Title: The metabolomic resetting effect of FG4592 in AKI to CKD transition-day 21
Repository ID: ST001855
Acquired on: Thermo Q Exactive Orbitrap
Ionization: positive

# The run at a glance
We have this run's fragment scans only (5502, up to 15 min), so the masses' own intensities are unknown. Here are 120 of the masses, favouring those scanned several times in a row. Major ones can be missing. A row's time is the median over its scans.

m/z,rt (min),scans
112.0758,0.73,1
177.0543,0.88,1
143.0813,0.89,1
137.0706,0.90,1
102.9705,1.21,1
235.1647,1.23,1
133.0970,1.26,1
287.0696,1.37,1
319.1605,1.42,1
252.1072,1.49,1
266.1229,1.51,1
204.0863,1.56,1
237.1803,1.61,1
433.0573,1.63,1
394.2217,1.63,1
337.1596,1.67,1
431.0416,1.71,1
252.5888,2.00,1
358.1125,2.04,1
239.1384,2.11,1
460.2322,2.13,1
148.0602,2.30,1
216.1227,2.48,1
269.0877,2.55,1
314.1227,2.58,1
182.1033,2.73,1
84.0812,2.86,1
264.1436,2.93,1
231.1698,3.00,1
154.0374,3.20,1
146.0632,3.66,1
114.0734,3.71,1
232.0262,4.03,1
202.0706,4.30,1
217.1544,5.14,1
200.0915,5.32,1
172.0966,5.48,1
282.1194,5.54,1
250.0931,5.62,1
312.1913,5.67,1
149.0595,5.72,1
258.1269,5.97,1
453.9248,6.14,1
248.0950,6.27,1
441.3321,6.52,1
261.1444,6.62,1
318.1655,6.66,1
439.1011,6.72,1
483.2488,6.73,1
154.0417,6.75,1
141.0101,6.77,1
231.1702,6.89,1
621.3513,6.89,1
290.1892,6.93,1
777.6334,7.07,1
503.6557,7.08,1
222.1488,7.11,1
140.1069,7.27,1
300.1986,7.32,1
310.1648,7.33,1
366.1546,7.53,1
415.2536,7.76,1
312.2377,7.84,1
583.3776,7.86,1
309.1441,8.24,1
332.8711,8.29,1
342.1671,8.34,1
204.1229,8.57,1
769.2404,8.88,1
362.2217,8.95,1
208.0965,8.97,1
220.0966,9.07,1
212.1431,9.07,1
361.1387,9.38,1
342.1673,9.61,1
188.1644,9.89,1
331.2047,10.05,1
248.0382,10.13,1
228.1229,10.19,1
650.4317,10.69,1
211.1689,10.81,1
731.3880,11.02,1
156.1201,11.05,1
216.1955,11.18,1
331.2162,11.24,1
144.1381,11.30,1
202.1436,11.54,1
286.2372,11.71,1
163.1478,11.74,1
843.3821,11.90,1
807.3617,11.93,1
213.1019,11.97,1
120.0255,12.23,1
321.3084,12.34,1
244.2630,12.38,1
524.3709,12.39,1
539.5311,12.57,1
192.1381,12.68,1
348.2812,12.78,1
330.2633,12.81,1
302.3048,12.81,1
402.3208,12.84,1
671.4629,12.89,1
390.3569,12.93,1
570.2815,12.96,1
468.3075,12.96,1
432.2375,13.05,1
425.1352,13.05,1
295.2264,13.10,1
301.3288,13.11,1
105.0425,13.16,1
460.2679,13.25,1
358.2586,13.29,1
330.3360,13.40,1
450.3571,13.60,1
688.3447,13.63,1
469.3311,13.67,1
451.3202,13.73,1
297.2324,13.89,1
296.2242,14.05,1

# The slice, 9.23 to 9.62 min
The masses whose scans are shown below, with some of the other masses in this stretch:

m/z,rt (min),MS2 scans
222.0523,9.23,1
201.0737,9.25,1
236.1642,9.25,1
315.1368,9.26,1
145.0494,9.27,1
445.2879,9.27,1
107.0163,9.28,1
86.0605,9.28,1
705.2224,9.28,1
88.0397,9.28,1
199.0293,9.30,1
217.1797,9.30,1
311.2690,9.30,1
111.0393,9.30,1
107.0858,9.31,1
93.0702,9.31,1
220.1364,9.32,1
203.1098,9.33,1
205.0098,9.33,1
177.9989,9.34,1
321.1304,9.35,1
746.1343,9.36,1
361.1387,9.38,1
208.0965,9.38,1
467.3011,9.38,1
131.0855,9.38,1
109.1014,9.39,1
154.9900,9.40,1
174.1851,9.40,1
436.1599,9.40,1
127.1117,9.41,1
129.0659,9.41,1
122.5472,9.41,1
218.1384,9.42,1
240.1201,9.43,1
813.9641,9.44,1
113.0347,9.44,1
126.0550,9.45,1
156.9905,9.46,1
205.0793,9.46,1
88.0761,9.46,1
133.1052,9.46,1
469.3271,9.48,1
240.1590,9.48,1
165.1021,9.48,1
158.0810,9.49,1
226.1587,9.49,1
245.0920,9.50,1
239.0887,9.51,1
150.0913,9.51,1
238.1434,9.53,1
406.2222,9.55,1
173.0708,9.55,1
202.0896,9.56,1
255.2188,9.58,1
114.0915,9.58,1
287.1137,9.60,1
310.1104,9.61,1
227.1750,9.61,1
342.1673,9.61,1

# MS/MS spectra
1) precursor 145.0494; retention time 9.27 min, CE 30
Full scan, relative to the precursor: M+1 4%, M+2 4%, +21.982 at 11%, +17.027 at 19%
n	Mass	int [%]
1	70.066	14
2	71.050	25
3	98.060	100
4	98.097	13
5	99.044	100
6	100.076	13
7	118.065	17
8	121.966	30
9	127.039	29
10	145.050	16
Neutral losses: H2O to 127.039, CH2O2 to 99.044, C2H2O3 to 71.050. Fragments with one fitting formula: 127.039 C6H7O3+, 99.044 C5H7O2+, 71.050 C4H7O+.

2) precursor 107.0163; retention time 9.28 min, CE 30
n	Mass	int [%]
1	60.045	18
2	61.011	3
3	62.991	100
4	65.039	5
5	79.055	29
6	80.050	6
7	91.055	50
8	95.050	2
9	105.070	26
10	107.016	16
No annotation. The spectrum may be mixed.

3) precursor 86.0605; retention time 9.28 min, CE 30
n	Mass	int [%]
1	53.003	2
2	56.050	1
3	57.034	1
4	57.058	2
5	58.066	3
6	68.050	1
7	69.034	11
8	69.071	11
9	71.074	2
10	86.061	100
C4H8NO+; most likely C4H7NO as [M+H]+. No structure assigned. (p = 0.93) The spectrum may be mixed.
Structure candidates, most likely first:
2-Pyrrolidinone, OC1=NCCC1 as [M+H]+: 12%
gamma-Aminobutyric acid, NCCCC(=O)O as [M+H-H2O]+: 4%
none of these: 84%
Annotated peaks:
86.061 precursor
69.034 C4H5O+ (NH3 lost)
68.050 C4H6N+ (H2O lost)
58.066 C3H8N+ (CO lost)
57.034 C3H5O+ (CH3N lost)
56.050 C3H6N+ (CH2O lost)

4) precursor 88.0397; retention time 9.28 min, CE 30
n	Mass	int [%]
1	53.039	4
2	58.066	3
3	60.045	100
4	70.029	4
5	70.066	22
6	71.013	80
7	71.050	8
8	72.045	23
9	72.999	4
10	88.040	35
C3H6NO2+; most likely C3H5NO2 as [M+H]+. No structure assigned. (p = 0.84) The spectrum may be mixed.
Structure candidates for C3H5NO2 [M+H]+, most likely first:
Dehydroalanine, C=C(N)C(=O)O: 13%
2-Oxazolidinone, O=C1NCCO1: 13%
Pyruvamide, CC(=O)C(N)=O: 12%
2-iminiopropanoate, CC(=N)C(=O)O: 6%
3-hydroxy-3-methylaziridin-2-one, CC1(O)NC1=O: 3%
none of these: 53%
Annotated peaks:
88.040 precursor
71.013 C3H3O2+ (NH3 lost)
70.029 C3H4NO+ (H2O lost)
60.045 C2H6NO+ (CO lost)

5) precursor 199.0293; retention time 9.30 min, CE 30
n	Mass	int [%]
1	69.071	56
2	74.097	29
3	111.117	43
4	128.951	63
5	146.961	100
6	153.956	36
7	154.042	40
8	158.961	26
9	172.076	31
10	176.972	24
Probably not a sample metabolite as such: iron adduct ion, FeC7H13NO2+. (p = 0.96) The spectrum may be mixed.

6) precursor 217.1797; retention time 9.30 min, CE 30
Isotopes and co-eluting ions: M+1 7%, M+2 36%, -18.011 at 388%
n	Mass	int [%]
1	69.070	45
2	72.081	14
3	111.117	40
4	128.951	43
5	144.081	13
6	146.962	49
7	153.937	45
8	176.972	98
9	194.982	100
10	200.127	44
C12H25O3+; most likely C12H24O3 as [M+H]+. No structure assigned. Much of the strong signal is not assigned to this ion.

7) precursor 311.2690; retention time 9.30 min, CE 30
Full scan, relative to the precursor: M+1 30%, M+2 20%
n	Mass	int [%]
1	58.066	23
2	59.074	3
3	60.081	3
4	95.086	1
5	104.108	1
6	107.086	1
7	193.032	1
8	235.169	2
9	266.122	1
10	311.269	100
Ion formula probably C18H35N2O2+. (p = 0.84).
Annotated peaks:
311.269 precursor
107.086 C8H11+
104.108 C5H14NO+
95.086 C7H11+
60.081 C3H10N+
58.066 C3H8N+

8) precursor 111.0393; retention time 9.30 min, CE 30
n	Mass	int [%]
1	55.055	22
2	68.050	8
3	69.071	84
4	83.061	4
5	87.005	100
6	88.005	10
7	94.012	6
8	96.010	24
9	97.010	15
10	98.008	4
No annotation. The spectrum may be mixed.

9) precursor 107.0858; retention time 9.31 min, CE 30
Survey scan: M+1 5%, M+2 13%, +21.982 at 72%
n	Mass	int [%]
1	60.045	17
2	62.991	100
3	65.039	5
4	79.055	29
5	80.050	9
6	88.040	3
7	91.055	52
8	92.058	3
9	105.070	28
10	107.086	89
Ion formula C8H11+; adduct and structure open.

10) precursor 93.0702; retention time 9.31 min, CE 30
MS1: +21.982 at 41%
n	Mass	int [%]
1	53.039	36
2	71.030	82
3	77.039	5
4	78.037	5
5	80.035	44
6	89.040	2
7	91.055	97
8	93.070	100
Ion formula probably C7H9+. The call may need more than this one scan.

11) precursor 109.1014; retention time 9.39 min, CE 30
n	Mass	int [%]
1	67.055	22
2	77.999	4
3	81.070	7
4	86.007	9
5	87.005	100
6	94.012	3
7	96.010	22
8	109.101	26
Ion formula probably C8H13+. This ion alone may not settle the call. Much of the strong signal is not assigned to this ion. The spectrum may be mixed.

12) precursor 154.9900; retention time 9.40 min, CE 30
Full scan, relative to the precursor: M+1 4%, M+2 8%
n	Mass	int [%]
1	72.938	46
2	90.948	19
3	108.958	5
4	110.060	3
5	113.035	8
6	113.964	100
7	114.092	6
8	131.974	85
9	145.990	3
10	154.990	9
Likely inorganic or metal-containing ion. (p = 0.80)

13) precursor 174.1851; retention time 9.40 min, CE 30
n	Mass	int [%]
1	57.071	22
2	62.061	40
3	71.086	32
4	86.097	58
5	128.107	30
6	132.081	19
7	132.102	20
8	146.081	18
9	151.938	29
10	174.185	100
C10H24NO+; most likely C10H23NO as [M+H]+. No structure assigned. The spectrum may be mixed.

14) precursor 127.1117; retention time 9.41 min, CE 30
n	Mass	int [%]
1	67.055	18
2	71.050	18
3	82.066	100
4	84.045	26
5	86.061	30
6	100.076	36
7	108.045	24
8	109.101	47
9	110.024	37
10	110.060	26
Neutral losses: H2O to 109.101. Fragments with one fitting formula: 109.101 C8H13+, 82.066 C5H8N+, 71.050 C4H7O+, 67.055 C5H7+. The spectrum may be mixed.

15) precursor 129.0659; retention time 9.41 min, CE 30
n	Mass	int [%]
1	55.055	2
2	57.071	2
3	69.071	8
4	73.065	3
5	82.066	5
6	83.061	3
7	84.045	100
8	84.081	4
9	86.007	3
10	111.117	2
[M+H-H2O]+ of C5H10N2O3, probably Glutamine, NC(=O)CCC(N)C(=O)O. (p = 0.85) The spectrum may be mixed.
Structure candidates for C5H10N2O3 [M+H-H2O]+, most likely first:
Glutamine, NC(=O)CCC(N)C(=O)O: 85%
none of these: 15%
Annotated peaks:
84.045 C4H6NO+ (CH3NO lost)

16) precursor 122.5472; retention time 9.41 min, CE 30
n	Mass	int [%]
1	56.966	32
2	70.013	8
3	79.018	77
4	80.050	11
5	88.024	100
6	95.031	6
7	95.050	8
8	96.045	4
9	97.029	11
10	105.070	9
Unassigned. The spectrum may be mixed.

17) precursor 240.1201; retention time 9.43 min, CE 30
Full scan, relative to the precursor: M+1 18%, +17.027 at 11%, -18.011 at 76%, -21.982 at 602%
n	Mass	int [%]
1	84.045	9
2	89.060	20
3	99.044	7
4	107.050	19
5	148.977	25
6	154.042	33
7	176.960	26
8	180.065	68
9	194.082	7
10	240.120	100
Ion formula C10H19NNaO4+; adduct and structure open. This ion alone may not settle the call. Much of the strong signal is not assigned to this ion.

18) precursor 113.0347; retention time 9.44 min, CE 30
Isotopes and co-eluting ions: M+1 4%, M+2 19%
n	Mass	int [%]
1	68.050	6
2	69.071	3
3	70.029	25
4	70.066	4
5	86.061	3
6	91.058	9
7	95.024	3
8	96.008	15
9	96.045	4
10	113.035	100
C4H5N2O2+; most likely C4H4N2O2 as [M+H]+. No structure assigned. (p = 0.99).
Structure candidates for C4H4N2O2 [M+H]+, most likely first:
Uracil, O=c1cc[nH]c(=O)[nH]1: 28%
none of these: 72%
Annotated peaks:
113.035 precursor
96.008 C4H2NO2+ (NH3 lost)
95.024 C4H3N2O+ (H2O lost)
70.029 C3H4NO+ (HNCO lost)

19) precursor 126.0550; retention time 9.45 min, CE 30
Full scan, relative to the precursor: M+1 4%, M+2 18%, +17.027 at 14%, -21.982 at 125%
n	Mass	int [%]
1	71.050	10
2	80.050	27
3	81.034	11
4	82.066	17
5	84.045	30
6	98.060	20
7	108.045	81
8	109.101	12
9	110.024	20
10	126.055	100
C6H8NO2+; most likely C6H7NO2 as [M+H]+. No structure assigned. (p = 0.89).
Structure candidates for C6H7NO2 [M+H]+, most likely first:
4-Aminocatechol, Nc1ccc(O)c(O)c1: 13%
3-aminobenzene-1,2-diol, Nc1cccc(O)c1O: 3%
4-aminobenzene-1,3-diol, Nc1ccc(O)cc1O: 3%
none of these: 81%
Annotated peaks:
126.055 precursor
110.024 C5H4NO2+ (CH4 lost)
108.045 C6H6NO+ (H2O lost)
98.060 C5H8NO+ (CO lost)
84.045 C4H6NO+ (C2H2O lost)
82.066 C5H8N+ (CO2 lost)
81.034 C5H5O+ (CH3NO lost)
80.050 C5H6N+ (CH2O2 lost)
71.050 C4H7O+ (C2HNO lost)

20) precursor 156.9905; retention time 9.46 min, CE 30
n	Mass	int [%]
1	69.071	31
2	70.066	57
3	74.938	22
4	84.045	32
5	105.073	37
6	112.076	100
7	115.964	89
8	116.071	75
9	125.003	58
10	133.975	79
No annotation.

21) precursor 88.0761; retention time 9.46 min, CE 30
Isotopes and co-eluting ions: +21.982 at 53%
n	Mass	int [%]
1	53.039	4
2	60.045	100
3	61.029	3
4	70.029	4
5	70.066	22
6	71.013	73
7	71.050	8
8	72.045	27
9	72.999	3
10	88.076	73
C4H10NO+; most likely C4H9NO as [M+H]+. No structure assigned. (p = 0.87).
Structure candidates for C4H9NO [M+H]+, most likely first:
N-ethylacetamide, CCNC(C)=O: 35%
3-methylazetidin-2-ol, CC1CNC1O: 6%
1-methylazetidin-2-ol, CN1CCC1O: 6%
2-methylazetidin-2-ol, CC1(O)CCN1: 4%
none of these: 49%
Annotated peaks:
88.076 precursor
72.045 C3H6NO+ (CH4 lost)
71.050 C4H7O+ (NH3 lost)
70.066 C4H8N+ (H2O lost)
60.045 C2H6NO+ (C2H4 lost)

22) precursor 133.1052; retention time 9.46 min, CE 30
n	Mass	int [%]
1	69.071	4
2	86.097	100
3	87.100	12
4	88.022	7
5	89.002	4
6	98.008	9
C6H14NO2+; most likely C6H13NO2 as [M+H]+. No structure assigned. What was isolated is the M+1 isotope of that ion. (p = 0.93) The spectrum may be mixed.

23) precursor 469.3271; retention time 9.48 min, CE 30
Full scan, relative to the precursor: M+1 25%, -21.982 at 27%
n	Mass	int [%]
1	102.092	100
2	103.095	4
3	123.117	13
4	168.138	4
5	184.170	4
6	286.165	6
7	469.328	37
Ion formula probably C25H45N2O6+. (p = 0.52).
Annotated peaks:
469.328 precursor
286.165 C14H24NO5+
168.138 C10H18NO+
123.117 C9H15+
102.092 C5H12NO+

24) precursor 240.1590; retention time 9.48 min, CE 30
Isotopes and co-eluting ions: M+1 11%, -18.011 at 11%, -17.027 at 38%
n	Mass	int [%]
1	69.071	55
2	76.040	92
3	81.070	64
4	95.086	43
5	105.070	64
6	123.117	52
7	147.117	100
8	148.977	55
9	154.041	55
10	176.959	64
C13H22NO3+; most likely C13H21NO3 as [M+H]+. No structure assigned. (p = 0.91). Likely class: Carboxylic acids and derivatives.
Structure candidates for C13H21NO3 [M+H]+, most likely first:
CC(C)=CCCC(C)=CCC(=O)NCC(=O)O (in silico): 10%
none of these: 90%
Annotated peaks:
147.117 C11H15+ (C2H7NO3 lost)
123.117 C9H15+
105.070 C8H9+
95.086 C7H11+
81.070 C6H9+
76.040 C2H6NO2+
69.071 C5H9+

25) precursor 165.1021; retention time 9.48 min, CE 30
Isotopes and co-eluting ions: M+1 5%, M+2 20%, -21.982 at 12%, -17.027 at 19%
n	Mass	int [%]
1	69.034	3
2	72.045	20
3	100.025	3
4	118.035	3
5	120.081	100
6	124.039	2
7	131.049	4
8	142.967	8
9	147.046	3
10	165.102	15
C9H13N2O+; most likely C9H12N2O as [M+H]+. No structure assigned. (p = 0.83).
Annotated peaks:
165.102 precursor
120.081 C8H10N+ (CH3NO lost)
72.045 C3H6NO+ (C6H7N lost)

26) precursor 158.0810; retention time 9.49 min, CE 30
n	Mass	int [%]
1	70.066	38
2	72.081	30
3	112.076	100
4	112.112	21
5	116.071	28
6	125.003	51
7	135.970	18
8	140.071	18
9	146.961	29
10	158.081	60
Ion formula C7H12NO3+; adduct and structure open. (p = 0.99).
Structure candidates for C7H11NO3 [M+H]+, most likely first:
N-acetylproline, CC(=O)N1CCCC1C(=O)O: 6%
2-[[(E)-pent-2-enoyl]amino]acetic acid, CCC=CC(=O)NCC(=O)O (in silico): 5%
none of these: 89%
Annotated peaks:
158.081 precursor
140.071 C7H10NO2+ (H2O lost)
116.071 C5H10NO2+ (C2H2O lost)
112.076 C6H10NO+ (CH2O2 lost)
72.081 C4H10N+ (C3H2O3 lost)
70.066 C4H8N+ (C3H4O3 lost)

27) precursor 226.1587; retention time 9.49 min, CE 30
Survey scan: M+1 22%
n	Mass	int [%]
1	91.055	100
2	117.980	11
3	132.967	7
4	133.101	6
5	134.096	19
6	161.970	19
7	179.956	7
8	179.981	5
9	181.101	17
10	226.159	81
Ion formula C16H20N+; adduct and structure open. (p = 1.00).
Annotated peaks:
226.159 precursor
181.101 C14H13+ (C2H7N lost)
134.096 C9H12N+ (C7H8 lost)
133.101 C10H13+ (C6H7N lost)
91.055 C7H7+

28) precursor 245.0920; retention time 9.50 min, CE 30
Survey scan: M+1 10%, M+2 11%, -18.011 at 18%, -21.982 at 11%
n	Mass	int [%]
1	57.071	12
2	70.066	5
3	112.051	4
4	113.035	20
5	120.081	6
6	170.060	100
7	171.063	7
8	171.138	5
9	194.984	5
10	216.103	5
C13H13N2O3+; most likely C13H12N2O3 as [M+H]+. No structure assigned. (p = 0.94).
Structure candidates for C13H12N2O3 [M+H]+, most likely first:
2-[3-(1H-indol-2-yl)prop-2-enoylamino]acetic acid, O=C(O)CNC(=O)C=Cc1cc2ccccc2[nH]1: 29%
Indolyl-3-acryloylglycine, O=C(O)CNC(=O)C=Cc1c[nH]c2ccccc12: 22%
none of these: 49%
Annotated peaks:
170.060 C11H8NO+ (C2H5NO2 lost)
120.081 C8H10N+
113.035 C4H5N2O2+
70.066 C4H8N+

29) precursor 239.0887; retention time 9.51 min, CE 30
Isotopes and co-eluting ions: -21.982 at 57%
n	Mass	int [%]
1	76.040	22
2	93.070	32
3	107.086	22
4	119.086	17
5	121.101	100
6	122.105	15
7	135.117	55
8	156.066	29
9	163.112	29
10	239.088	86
Ion formula C10H16NaO5+; adduct and structure open. This ion alone may not settle the call. (p = 0.97).
Annotated peaks:
239.088 precursor
121.101 C9H13+
119.086 C9H11+
107.086 C8H11+
93.070 C7H9+

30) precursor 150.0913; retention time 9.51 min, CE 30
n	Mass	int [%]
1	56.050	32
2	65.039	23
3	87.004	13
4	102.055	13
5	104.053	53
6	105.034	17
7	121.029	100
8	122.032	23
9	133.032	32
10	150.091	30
Fragments with one fitting formula: 65.039 C5H5+. The spectrum may be mixed.

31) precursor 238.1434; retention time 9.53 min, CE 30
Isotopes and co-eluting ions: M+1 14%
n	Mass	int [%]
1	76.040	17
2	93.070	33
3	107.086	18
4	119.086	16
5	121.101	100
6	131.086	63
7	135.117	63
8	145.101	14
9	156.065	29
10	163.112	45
Ion formula C13H20NO3+; adduct and structure open. (p = 0.95).
Annotated peaks:
163.112 C11H15O+ (C2H5NO2 lost)
156.065 C7H10NO3+ (C6H10 lost)
145.101 C11H13+ (C2H7NO3 lost)
135.117 C10H15+
131.086 C10H11+
121.101 C9H13+
119.086 C9H11+
107.086 C8H11+
93.070 C7H9+
76.040 C2H6NO2+

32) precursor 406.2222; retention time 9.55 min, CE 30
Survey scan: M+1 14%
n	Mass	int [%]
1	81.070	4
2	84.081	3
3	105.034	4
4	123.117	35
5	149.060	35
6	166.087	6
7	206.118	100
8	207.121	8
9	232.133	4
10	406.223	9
C22H32NO6+; most likely C22H31NO6 as [M+H]+. No structure assigned. (p = 0.77).
Structure candidates for C22H31NO6 [M+H]+, most likely first:
CC1(C)CC(OC(=O)CCC(=O)O)CC(C)(C)N1CCOC(=O)c1ccccc1 (in silico): 20%
none of these: 80%
Annotated peaks:
406.223 precursor
232.133 C14H18NO2+
206.118 C12H16NO2+
166.087 C9H12NO2+
149.060 C9H9O2+
123.117 C9H15+
81.070 C6H9+

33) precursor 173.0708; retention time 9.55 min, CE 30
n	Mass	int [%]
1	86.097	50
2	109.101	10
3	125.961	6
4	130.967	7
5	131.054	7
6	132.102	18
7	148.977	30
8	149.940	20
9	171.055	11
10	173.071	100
Fragments with one fitting formula: 109.101 C8H13+. The spectrum may be mixed.

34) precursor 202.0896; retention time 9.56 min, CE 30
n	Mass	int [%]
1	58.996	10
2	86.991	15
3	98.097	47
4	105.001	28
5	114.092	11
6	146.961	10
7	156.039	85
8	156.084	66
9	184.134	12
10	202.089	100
Neutral losses: CH2O2 to 156.084. Fragments with one fitting formula: 114.092 C6H12NO+, 98.097 C6H12N+.

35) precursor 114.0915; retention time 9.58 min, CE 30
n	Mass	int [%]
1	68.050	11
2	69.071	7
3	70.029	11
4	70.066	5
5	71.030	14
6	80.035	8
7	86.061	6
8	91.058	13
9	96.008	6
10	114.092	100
C6H12NO+; most likely C6H11NO as [M+H]+. No structure assigned. (p = 0.77) The spectrum may be mixed.
Structure candidates for C6H11NO [M+H]+, most likely first:
Caprolactam, OC1=NCCCCC1: 22%
2-hydroxyhexanenitrile, CCCCC(O)C#N: 4%
none of these: 74%
Annotated peaks:
114.092 precursor
86.061 C4H8NO+ (C2H4 lost)
70.066 C4H8N+ (C2H4O lost)
70.029 C3H4NO+ (C3H8 lost)
69.071 C5H9+ (CH3NO lost)
68.050 C4H6N+ (C2H6O lost)

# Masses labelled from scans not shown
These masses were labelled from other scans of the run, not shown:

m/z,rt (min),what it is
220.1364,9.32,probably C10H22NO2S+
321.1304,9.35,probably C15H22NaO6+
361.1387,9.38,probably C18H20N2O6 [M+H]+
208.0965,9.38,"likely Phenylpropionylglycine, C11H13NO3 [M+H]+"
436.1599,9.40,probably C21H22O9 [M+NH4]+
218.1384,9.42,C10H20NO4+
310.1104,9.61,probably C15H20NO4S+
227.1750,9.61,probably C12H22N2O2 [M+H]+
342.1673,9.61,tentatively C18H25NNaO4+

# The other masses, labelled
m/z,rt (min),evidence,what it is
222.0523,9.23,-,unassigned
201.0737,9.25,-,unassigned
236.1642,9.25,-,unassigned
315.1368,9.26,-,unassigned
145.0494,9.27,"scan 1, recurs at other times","unassigned (perhaps background, or a peak's tail)"
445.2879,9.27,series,"likely a PEG-type polymer or detergent, in a series 44.026 Da apart in neutral mass"
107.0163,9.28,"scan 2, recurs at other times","unassigned (perhaps background, or a peak's tail)"
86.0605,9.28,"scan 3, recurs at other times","probably C4H7NO [M+H]+ (the spectrum may be mixed) (perhaps background, or a peak's tail)"
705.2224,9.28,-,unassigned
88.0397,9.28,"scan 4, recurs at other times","probably C3H5NO2 [M+H]+ (the spectrum may be mixed) (perhaps background, or a peak's tail)"
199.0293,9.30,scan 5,probably an iron adduct ion
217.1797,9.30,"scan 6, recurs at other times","probably C12H24O3 [M+H]+ (the spectrum may be mixed) (perhaps background, or a peak's tail)"
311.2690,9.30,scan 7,tentatively C18H35N2O2+
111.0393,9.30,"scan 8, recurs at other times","unassigned (perhaps background, or a peak's tail)"
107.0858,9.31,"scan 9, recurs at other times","probably C8H11+ (perhaps background, or a peak's tail)"
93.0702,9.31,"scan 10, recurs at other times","tentatively C7H9+ (perhaps background, or a peak's tail)"
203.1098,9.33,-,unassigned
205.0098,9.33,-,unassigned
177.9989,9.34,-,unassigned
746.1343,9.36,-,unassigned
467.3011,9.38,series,"likely a PEG-type polymer or detergent, in a series 44.026 Da apart in neutral mass"
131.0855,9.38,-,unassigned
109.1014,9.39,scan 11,tentatively C8H13+ (the spectrum may be mixed)
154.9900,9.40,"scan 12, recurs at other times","probably an inorganic or metal-containing ion (perhaps background, or a peak's tail)"
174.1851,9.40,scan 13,"probably C10H23NO [M+H]+ (the spectrum may be mixed), in a PEG-type series, so probably a contaminant"
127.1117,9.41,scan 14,unassigned
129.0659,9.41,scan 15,"likely Glutamine, C5H10N2O3 [M+H-H2O]+ (the spectrum may be mixed)"
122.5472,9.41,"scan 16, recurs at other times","unassigned (perhaps background, or a peak's tail)"
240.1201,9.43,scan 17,probably C10H19NNaO4+ (the spectrum may be mixed)
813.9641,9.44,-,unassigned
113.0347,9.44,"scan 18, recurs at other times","probably C4H4N2O2 [M+H]+ (perhaps background, or a peak's tail)"
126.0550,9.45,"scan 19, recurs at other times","probably C6H7NO2 [M+H]+ (perhaps background, or a peak's tail)"
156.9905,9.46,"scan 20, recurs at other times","unassigned (perhaps background, or a peak's tail)"
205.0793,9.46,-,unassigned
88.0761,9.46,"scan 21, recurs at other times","probably C4H9NO [M+H]+ (perhaps background, or a peak's tail)"
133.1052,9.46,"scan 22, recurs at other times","perhaps an isotope peak of C6H14NO2+ (perhaps background, or a peak's tail)"
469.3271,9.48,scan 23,tentatively C25H45N2O6+
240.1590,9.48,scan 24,probably C13H21NO3 [M+H]+
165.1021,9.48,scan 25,probably C9H12N2O [M+H]+
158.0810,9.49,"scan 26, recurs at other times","C7H12NO3+ (perhaps background, or a peak's tail)"
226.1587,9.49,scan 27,C16H20N+
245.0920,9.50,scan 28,probably C13H12N2O3 [M+H]+
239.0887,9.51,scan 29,probably C10H16NaO5+
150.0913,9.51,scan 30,unassigned
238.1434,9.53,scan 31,C13H20NO3+
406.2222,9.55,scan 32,probably C22H31NO6 [M+H]+
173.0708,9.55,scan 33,unassigned
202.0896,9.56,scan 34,unassigned
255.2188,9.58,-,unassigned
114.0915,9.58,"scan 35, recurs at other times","probably C6H11NO [M+H]+ (the spectrum may be mixed) (perhaps background, or a peak's tail)"
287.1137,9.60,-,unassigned